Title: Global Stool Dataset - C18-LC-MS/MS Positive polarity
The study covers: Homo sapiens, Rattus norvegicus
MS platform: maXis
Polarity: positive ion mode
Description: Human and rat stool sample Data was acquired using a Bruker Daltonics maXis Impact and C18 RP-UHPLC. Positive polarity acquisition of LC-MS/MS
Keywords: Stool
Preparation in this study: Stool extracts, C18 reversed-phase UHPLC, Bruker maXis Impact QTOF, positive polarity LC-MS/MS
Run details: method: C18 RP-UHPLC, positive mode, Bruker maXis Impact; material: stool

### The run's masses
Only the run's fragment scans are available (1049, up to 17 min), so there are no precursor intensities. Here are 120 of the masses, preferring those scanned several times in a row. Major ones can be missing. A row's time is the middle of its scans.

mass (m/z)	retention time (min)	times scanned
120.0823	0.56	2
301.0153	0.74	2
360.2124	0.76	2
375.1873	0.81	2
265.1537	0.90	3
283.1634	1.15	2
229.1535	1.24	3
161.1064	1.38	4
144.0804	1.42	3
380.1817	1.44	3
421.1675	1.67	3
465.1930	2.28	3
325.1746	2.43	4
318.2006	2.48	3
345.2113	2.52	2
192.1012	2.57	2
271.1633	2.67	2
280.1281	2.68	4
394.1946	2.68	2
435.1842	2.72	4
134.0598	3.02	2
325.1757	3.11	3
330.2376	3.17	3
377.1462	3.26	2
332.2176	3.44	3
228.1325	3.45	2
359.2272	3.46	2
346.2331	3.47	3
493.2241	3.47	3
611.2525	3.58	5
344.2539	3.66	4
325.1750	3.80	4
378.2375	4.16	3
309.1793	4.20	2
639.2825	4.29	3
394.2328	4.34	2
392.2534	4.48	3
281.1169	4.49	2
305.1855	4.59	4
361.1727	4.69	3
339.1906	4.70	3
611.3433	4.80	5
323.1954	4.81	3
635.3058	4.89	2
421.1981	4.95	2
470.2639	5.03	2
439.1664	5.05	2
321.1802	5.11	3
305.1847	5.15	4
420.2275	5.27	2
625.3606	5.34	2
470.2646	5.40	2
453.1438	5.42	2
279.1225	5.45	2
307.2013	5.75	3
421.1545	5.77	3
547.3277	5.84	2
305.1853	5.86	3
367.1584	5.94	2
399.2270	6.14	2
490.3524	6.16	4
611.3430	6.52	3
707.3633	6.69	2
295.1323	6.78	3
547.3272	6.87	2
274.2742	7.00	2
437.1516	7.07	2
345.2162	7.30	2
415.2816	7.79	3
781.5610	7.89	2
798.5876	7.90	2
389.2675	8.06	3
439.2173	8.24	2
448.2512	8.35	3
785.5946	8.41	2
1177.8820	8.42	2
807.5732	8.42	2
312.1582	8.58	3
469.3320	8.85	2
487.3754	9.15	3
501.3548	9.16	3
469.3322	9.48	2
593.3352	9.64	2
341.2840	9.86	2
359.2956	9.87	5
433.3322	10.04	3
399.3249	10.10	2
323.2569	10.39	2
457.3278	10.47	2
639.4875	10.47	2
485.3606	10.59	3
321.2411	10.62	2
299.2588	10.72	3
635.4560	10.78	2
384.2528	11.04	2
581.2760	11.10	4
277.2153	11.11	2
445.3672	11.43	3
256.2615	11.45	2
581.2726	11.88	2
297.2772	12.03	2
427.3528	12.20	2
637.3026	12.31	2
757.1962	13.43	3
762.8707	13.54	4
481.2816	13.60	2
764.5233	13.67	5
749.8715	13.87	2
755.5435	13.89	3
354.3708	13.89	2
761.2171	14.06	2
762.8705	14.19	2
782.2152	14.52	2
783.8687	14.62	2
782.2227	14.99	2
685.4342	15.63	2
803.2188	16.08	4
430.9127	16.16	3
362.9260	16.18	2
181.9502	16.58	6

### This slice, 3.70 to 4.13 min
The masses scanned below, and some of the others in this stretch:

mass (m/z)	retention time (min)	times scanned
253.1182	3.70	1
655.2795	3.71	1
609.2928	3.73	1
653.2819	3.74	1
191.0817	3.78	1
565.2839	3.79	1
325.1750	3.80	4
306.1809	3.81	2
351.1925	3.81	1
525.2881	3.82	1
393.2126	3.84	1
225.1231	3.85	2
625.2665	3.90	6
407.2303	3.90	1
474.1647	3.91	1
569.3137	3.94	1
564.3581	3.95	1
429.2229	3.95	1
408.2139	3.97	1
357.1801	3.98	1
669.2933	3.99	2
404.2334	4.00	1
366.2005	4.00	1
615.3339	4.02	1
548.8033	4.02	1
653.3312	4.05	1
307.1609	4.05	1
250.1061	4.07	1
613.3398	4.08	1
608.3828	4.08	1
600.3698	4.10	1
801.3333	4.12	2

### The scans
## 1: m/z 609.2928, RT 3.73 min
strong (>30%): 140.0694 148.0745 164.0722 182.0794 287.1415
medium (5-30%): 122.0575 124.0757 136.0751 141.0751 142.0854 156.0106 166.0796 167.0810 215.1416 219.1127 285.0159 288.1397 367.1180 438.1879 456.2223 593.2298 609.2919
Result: Not annotated.

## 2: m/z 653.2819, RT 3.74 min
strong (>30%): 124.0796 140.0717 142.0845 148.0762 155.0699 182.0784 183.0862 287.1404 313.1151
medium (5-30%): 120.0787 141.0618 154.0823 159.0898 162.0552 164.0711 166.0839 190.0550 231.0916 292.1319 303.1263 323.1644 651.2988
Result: Best formula C36H39F3N2O6 as [M+H]+; not identified further.
Peak formulas, by exact mass: m/z 183.0862 C6H15O6+; m/z 166.0839 C7H11F3N+; m/z 155.0699 C8H11O3+; m/z 142.0845 C5H11F3N+; m/z 140.0717 C4H11FNO3+

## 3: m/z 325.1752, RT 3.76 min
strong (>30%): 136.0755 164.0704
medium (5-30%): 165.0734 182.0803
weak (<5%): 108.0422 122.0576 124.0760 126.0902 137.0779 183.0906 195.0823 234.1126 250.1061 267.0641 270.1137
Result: Tentative composition C16H25N2O5+. This spectrum alone may not be enough to confirm it.
Peak formulas, by exact mass: m/z 182.0803 C9H12NO3+; m/z 164.0704 C9H10NO2+; m/z 136.0755 C8H10NO+; m/z 126.0902 C7H12NO+; m/z 124.0760 C7H10NO+

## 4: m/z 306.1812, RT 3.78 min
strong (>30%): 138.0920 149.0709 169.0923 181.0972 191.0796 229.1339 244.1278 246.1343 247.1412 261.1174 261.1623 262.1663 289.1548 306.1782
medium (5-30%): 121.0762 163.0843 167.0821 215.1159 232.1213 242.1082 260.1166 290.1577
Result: Tentative composition C16H24N3O3+.

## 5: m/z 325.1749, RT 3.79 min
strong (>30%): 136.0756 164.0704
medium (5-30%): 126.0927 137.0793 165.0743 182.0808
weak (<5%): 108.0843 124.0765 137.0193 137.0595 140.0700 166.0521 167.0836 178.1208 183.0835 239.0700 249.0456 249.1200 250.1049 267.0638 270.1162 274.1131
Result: Tentative composition C16H25N2O5+. This spectrum alone may not be enough to confirm it.
Peak formulas, by exact mass: m/z 182.0808 C9H12NO3+; m/z 164.0704 C9H10NO2+; m/z 136.0756 C8H10NO+

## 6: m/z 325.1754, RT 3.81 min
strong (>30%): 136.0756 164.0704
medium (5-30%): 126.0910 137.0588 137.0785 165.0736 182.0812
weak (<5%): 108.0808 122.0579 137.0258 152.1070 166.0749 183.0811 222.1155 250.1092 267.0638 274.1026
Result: Tentative composition C16H25N2O5+. This spectrum alone may not be enough to confirm it.
Peak formulas, by exact mass: m/z 182.0812 C9H12NO3+; m/z 164.0704 C9H10NO2+; m/z 137.0588 C8H9O2+; m/z 136.0756 C8H10NO+; m/z 126.0910 C7H12NO+

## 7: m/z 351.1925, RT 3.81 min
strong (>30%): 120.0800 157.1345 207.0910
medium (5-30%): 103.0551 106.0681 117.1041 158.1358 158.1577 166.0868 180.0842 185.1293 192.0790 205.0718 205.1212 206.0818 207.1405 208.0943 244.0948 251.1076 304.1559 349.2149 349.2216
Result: Low-mass fragments fit 157.1345 C8H17N2O+, 120.0800 C8H10N+, 103.0551 C8H7+. Possible markers: 120.0800 (phenylalanine immonium).

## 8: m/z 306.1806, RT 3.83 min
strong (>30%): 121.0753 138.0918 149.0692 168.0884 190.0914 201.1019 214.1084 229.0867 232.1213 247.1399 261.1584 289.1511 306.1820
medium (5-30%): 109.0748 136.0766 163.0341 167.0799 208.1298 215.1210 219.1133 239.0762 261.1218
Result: Tentative composition C16H24N3O3+.

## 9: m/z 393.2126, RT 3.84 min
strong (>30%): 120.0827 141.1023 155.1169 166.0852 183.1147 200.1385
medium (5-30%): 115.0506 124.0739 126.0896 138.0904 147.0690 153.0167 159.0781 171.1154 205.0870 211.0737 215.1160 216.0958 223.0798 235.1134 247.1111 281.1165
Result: Ion C19H29N4O5+, likely [M+H]+ of C19H28N4O5; structure open.
Peak formulas, by exact mass: m/z 215.1160 C13H15N2O+; m/z 205.0870 C12H13O3+; m/z 200.1385 C9H18N3O2+; m/z 171.1154 C13H15+; m/z 166.0852 C9H12NO2+; m/z 159.0781 C9H9N3+•; m/z 155.1169 C8H15N2O+; m/z 153.0167 C5H3N3O3+•; m/z 141.1023 C7H13N2O+; m/z 138.0904 C8H12NO+; m/z 124.0739 C5H8N4+•; m/z 115.0506 C4H7N2O2+
Structure candidates for C19H28N4O5 [M+H]+, most likely first: Gln-Val-Phe, CC(C)C(NC(=O)C(N)CCC(N)=O)C(=O)NC(Cc1ccccc1)C(=O)O, p=14%; Leu-Asn-Phe, CC(C)CC(N)C(=O)NC(CC(N)=O)C(=O)NC(Cc1ccccc1)C(=O)O, p=11%; Asn-Leu-Phe, CC(C)CC(NC(=O)C(N)CC(N)=O)C(=O)NC(Cc1ccccc1)C(=O)O, p=7%; Asn-Ile-Phe, CCC(C)C(NC(=O)C(N)CC(N)=O)C(=O)NC(Cc1ccccc1)C(=O)O, p=5%; Ile-Asn-Phe, CCC(C)C(N)C(=O)NC(CC(N)=O)C(=O)NC(Cc1ccccc1)C(=O)O, p=4%; something else, p=59%

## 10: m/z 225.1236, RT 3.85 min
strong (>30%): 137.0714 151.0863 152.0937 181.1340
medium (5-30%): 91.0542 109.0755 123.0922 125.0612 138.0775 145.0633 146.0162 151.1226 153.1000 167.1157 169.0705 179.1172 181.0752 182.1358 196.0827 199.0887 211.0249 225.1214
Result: Ion C11H17N2O3+, likely [M+H]+ of C11H16N2O3; structure open.
Peak formulas, by exact mass: m/z 225.1214 precursor; m/z 196.0827 C9H12N2O3+•; m/z 181.1340 C10H17N2O+ (loss of CO2); m/z 179.1172 C10H15N2O+ (loss of CH2O2); m/z 152.0937 C8H12N2O+•; m/z 151.1226 C9H15N2+ (loss of C2H2O3); m/z 151.0863 C8H11N2O+ (loss of C3H6O2); m/z 137.0714 C7H9N2O+ (loss of C4H8O2); m/z 123.0922 C7H11N2+; m/z 109.0755 C6H9N2+; m/z 91.0542 C7H7+

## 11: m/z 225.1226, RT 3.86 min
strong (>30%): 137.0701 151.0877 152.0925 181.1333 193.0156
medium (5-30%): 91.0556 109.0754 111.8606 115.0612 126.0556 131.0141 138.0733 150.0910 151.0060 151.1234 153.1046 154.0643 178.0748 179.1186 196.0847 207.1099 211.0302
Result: Ion C11H17N2O3+, likely [M+H]+ of C11H16N2O3; structure open.
Peak formulas, by exact mass: m/z 196.0847 C9H12N2O3+•; m/z 181.1333 C10H17N2O+ (loss of CO2); m/z 179.1186 C10H15N2O+ (loss of CH2O2); m/z 154.0643 C11H8N+; m/z 151.1234 C9H15N2+ (loss of C2H2O3); m/z 150.0910 C9H12NO+ (loss of C2H5NO2); m/z 137.0701 C7H9N2O+ (loss of C4H8O2); m/z 126.0556 C6H8NO2+ (loss of C5H9NO); m/z 109.0754 C6H9N2+

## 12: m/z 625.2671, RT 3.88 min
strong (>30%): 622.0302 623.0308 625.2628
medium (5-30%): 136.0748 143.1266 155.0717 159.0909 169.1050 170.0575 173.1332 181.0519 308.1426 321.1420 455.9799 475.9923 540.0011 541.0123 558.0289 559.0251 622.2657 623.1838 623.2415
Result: Low-mass fragments fit 173.1332 C13H17+, 159.0909 C10H11N2+. Possible markers: 159.0909 (tryptophan immonium).

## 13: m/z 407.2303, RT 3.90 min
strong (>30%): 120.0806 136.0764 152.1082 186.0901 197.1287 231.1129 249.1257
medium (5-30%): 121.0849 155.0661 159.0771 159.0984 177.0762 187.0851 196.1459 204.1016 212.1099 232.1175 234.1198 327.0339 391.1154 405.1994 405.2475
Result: Tentative composition C20H31N4O5+. A better scan would help confirm this.
Peak formulas, by exact mass: m/z 249.1257 C18H17O+; m/z 231.1129 C13H15N2O2+; m/z 204.1016 C12H14NO2+; m/z 197.1287 C10H17N2O2+; m/z 187.0851 C11H11N2O+; m/z 186.0901 C12H12NO+; m/z 159.0771 C6H11N2O3+; m/z 155.0661 C3H11N2O5+; m/z 136.0764 C8H10NO+; m/z 120.0806 C8H10N+

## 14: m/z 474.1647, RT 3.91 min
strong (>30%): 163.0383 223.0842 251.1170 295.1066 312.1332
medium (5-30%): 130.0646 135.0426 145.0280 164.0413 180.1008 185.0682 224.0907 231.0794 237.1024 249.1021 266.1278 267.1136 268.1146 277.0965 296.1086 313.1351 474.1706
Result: Ion C26H24N3O6+, likely [M+H]+ of C26H23N3O6; structure open.
Peak formulas, by exact mass: m/z 474.1706 precursor; m/z 312.1332 C17H18N3O3+; m/z 295.1066 C17H15N2O3+; m/z 277.0965 C17H13N2O2+; m/z 267.1136 C16H15N2O2+; m/z 266.1278 C16H16N3O+; m/z 251.1170 C16H15N2O+; m/z 249.1021 C16H13N2O+; m/z 237.1024 C15H13N2O+; m/z 231.0794 C17H11O+; m/z 224.0907 C11H14NO4+; m/z 223.0842 C11H13NO4+•; m/z 185.0682 C8H11NO4+•; m/z 180.1008 C10H14NO2+; m/z 163.0383 C9H7O3+; m/z 145.0280 C9H5O2+; m/z 130.0646 C9H8N+

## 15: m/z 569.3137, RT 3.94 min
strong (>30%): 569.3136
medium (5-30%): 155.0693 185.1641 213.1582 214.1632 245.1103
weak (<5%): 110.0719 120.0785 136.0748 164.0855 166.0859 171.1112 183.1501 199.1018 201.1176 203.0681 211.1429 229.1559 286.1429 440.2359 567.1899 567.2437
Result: Tentative composition C24H50NaO13+. Another ion of the same compound would help confirm this.

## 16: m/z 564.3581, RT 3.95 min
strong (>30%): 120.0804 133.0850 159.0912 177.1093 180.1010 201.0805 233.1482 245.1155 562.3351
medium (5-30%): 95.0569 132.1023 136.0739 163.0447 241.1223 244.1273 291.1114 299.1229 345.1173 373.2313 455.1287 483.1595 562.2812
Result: The ion is C24H54NO13+. A better scan would help confirm this.

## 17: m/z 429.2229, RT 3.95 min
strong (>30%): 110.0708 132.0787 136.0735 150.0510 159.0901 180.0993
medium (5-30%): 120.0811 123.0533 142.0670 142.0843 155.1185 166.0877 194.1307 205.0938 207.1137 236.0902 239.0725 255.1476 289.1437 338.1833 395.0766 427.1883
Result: Low-mass fragments fit 155.1185 C8H15N2O+, 120.0811 C8H10N+. Possible markers: 120.0811 (phenylalanine immonium).

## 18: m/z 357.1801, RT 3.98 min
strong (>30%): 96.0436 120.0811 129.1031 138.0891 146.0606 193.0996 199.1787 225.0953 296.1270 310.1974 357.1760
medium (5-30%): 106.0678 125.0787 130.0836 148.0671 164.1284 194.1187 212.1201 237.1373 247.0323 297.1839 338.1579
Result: Low-mass fragments fit 164.1284 C7H18NO3+, 129.1031 C6H13N2O+, 120.0811 C8H10N+. Possible markers: 120.0811 (phenylalanine immonium).

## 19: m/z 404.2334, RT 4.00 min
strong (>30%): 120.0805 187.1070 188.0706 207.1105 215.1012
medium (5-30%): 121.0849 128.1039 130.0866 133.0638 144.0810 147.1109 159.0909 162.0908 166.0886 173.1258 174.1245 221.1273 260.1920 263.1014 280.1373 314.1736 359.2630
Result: Low-mass fragments fit 159.0909 C10H11N2+, 144.0810 C10H10N+, 130.0866 C6H12NO2+, 120.0805 C8H10N+. Possible markers: 159.0909 (tryptophan immonium), 120.0805 (phenylalanine immonium).

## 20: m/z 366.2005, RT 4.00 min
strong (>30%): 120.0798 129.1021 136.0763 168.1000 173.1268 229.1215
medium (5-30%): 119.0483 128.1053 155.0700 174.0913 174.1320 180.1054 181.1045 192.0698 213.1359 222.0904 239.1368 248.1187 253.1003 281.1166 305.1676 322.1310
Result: Ion C18H28N3O5+, likely [M+H]+ of C18H27N3O5; structure open. A better scan would help confirm this.
Peak formulas, by exact mass: m/z 248.1187 C16H14N3+; m/z 229.1215 C15H17O2+; m/z 222.0904 C15H12NO+; m/z 174.0913 C11H12NO+; m/z 155.0700 C8H11O3+; m/z 136.0763 C8H10NO+; m/z 129.1021 C6H13N2O+; m/z 120.0798 C8H10N+; m/z 119.0483 C8H7O+
Structure candidates for C18H27N3O5 [M+H]+, most likely first: Ser-Phe-Leu, CC(C)CC(NC(=O)C(Cc1ccccc1)NC(=O)C(N)CO)C(=O)O, p=16%; Ser-Phe-Ile, CCC(C)C(NC(=O)C(Cc1ccccc1)NC(=O)C(N)CO)C(=O)O, p=11%; something else, p=73%

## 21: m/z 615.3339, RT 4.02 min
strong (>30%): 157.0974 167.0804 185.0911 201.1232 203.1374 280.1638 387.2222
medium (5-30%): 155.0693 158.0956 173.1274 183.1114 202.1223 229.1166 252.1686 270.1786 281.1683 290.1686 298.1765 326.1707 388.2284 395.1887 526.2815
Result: Ion C27H47N6O10+, likely [M+H]+ of C27H46N6O10; structure open. Likely class: Polypeptides.
Peak formulas, by exact mass: m/z 326.1707 C15H24N3O5+; m/z 298.1765 C14H24N3O4+; m/z 270.1786 C8H24N5O5+; m/z 202.1223 C13H16NO+; m/z 201.1232 C9H17N2O3+; m/z 185.0911 C8H13N2O3+; m/z 173.1274 C8H17N2O2+; m/z 167.0804 C8H11N2O2+; m/z 158.0956 C11H12N+; m/z 157.0974 C7H13N2O2+; m/z 155.0693 C8H11O3+

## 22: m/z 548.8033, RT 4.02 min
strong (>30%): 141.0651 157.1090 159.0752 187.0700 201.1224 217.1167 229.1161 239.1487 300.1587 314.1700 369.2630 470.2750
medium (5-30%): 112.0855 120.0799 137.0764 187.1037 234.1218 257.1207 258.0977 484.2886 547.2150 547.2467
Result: Low-mass fragments fit 141.0651 C6H9N2O2+.

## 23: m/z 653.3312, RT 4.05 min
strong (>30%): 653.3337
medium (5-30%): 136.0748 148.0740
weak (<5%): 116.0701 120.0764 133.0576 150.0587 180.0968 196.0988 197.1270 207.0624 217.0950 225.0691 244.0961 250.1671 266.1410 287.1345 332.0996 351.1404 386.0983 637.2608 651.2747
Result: Tentative composition C28H54NaO15+. Another ion of the same compound would help confirm this.

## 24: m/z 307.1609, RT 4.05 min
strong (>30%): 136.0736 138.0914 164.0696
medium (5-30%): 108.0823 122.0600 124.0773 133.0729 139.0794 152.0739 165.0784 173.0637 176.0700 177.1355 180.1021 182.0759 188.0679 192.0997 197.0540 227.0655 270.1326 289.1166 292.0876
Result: Candidate ion formulas, none certain: C11H23N4O6+, score 0.17.

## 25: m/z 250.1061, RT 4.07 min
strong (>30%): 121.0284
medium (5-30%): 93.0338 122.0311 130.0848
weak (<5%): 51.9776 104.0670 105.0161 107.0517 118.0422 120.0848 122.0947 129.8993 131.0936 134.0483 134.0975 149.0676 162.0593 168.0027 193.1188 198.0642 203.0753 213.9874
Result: Tentative composition C13H16NO4+.
Peak formulas, by exact mass: m/z 121.0284 C7H5O2+; m/z 93.0338 C6H5O+

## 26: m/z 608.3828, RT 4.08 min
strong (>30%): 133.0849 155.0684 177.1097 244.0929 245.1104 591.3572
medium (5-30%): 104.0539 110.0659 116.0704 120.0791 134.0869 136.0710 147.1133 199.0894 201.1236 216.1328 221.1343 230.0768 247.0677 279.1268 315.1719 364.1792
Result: Tentative composition C26H58NO14+. A better scan would help confirm this.

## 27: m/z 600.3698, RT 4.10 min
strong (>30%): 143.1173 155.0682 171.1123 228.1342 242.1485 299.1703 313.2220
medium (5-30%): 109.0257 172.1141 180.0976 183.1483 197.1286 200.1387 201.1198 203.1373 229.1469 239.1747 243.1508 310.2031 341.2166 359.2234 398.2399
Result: Ion C27H50N7O8+, likely [M+H]+ of C27H49N7O8; structure open.
Peak formulas, by exact mass: m/z 398.2399 C18H32N5O5+; m/z 313.2220 C15H29N4O3+; m/z 242.1485 C11H20N3O3+; m/z 239.1747 C13H23N2O2+; m/z 229.1469 C15H19NO+•; m/z 228.1342 C10H18N3O3+; m/z 200.1387 C9H18N3O2+; m/z 197.1286 C10H17N2O2+; m/z 183.1483 C10H19N2O+; m/z 171.1123 C8H15N2O2+; m/z 143.1173 C7H15N2O+

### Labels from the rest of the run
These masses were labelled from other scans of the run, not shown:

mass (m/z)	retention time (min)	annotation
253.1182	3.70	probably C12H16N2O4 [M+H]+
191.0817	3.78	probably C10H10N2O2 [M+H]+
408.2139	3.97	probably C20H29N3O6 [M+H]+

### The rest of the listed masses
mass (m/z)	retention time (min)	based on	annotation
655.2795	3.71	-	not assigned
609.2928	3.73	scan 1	not assigned
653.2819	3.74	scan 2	probably C36H39F3N2O6 [M+H]+
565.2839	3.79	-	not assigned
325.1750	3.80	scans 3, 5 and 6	tentatively C16H25N2O5+
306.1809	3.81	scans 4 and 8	tentatively C16H24N3O3+
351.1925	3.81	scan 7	not assigned
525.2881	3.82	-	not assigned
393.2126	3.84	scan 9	probably C19H28N4O5 [M+H]+
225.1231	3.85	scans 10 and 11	probably C11H16N2O3 [M+H]+
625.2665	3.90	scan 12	not assigned
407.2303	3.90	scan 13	tentatively C20H31N4O5+
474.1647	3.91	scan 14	probably C26H23N3O6 [M+H]+
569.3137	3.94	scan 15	tentatively C24H50NaO13+
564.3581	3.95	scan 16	probably C24H54NO13+
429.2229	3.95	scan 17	not assigned
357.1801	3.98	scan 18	not assigned
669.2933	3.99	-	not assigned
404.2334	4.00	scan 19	not assigned
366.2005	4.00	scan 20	probably C18H27N3O5 [M+H]+
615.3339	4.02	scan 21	probably C27H46N6O10 [M+H]+
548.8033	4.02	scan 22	not assigned
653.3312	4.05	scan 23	tentatively C28H54NaO15+
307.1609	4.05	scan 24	not assigned
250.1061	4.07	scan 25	tentatively C13H16NO4+
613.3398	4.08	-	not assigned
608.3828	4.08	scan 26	tentatively C26H58NO14+
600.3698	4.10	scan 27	probably C27H49N7O8 [M+H]+
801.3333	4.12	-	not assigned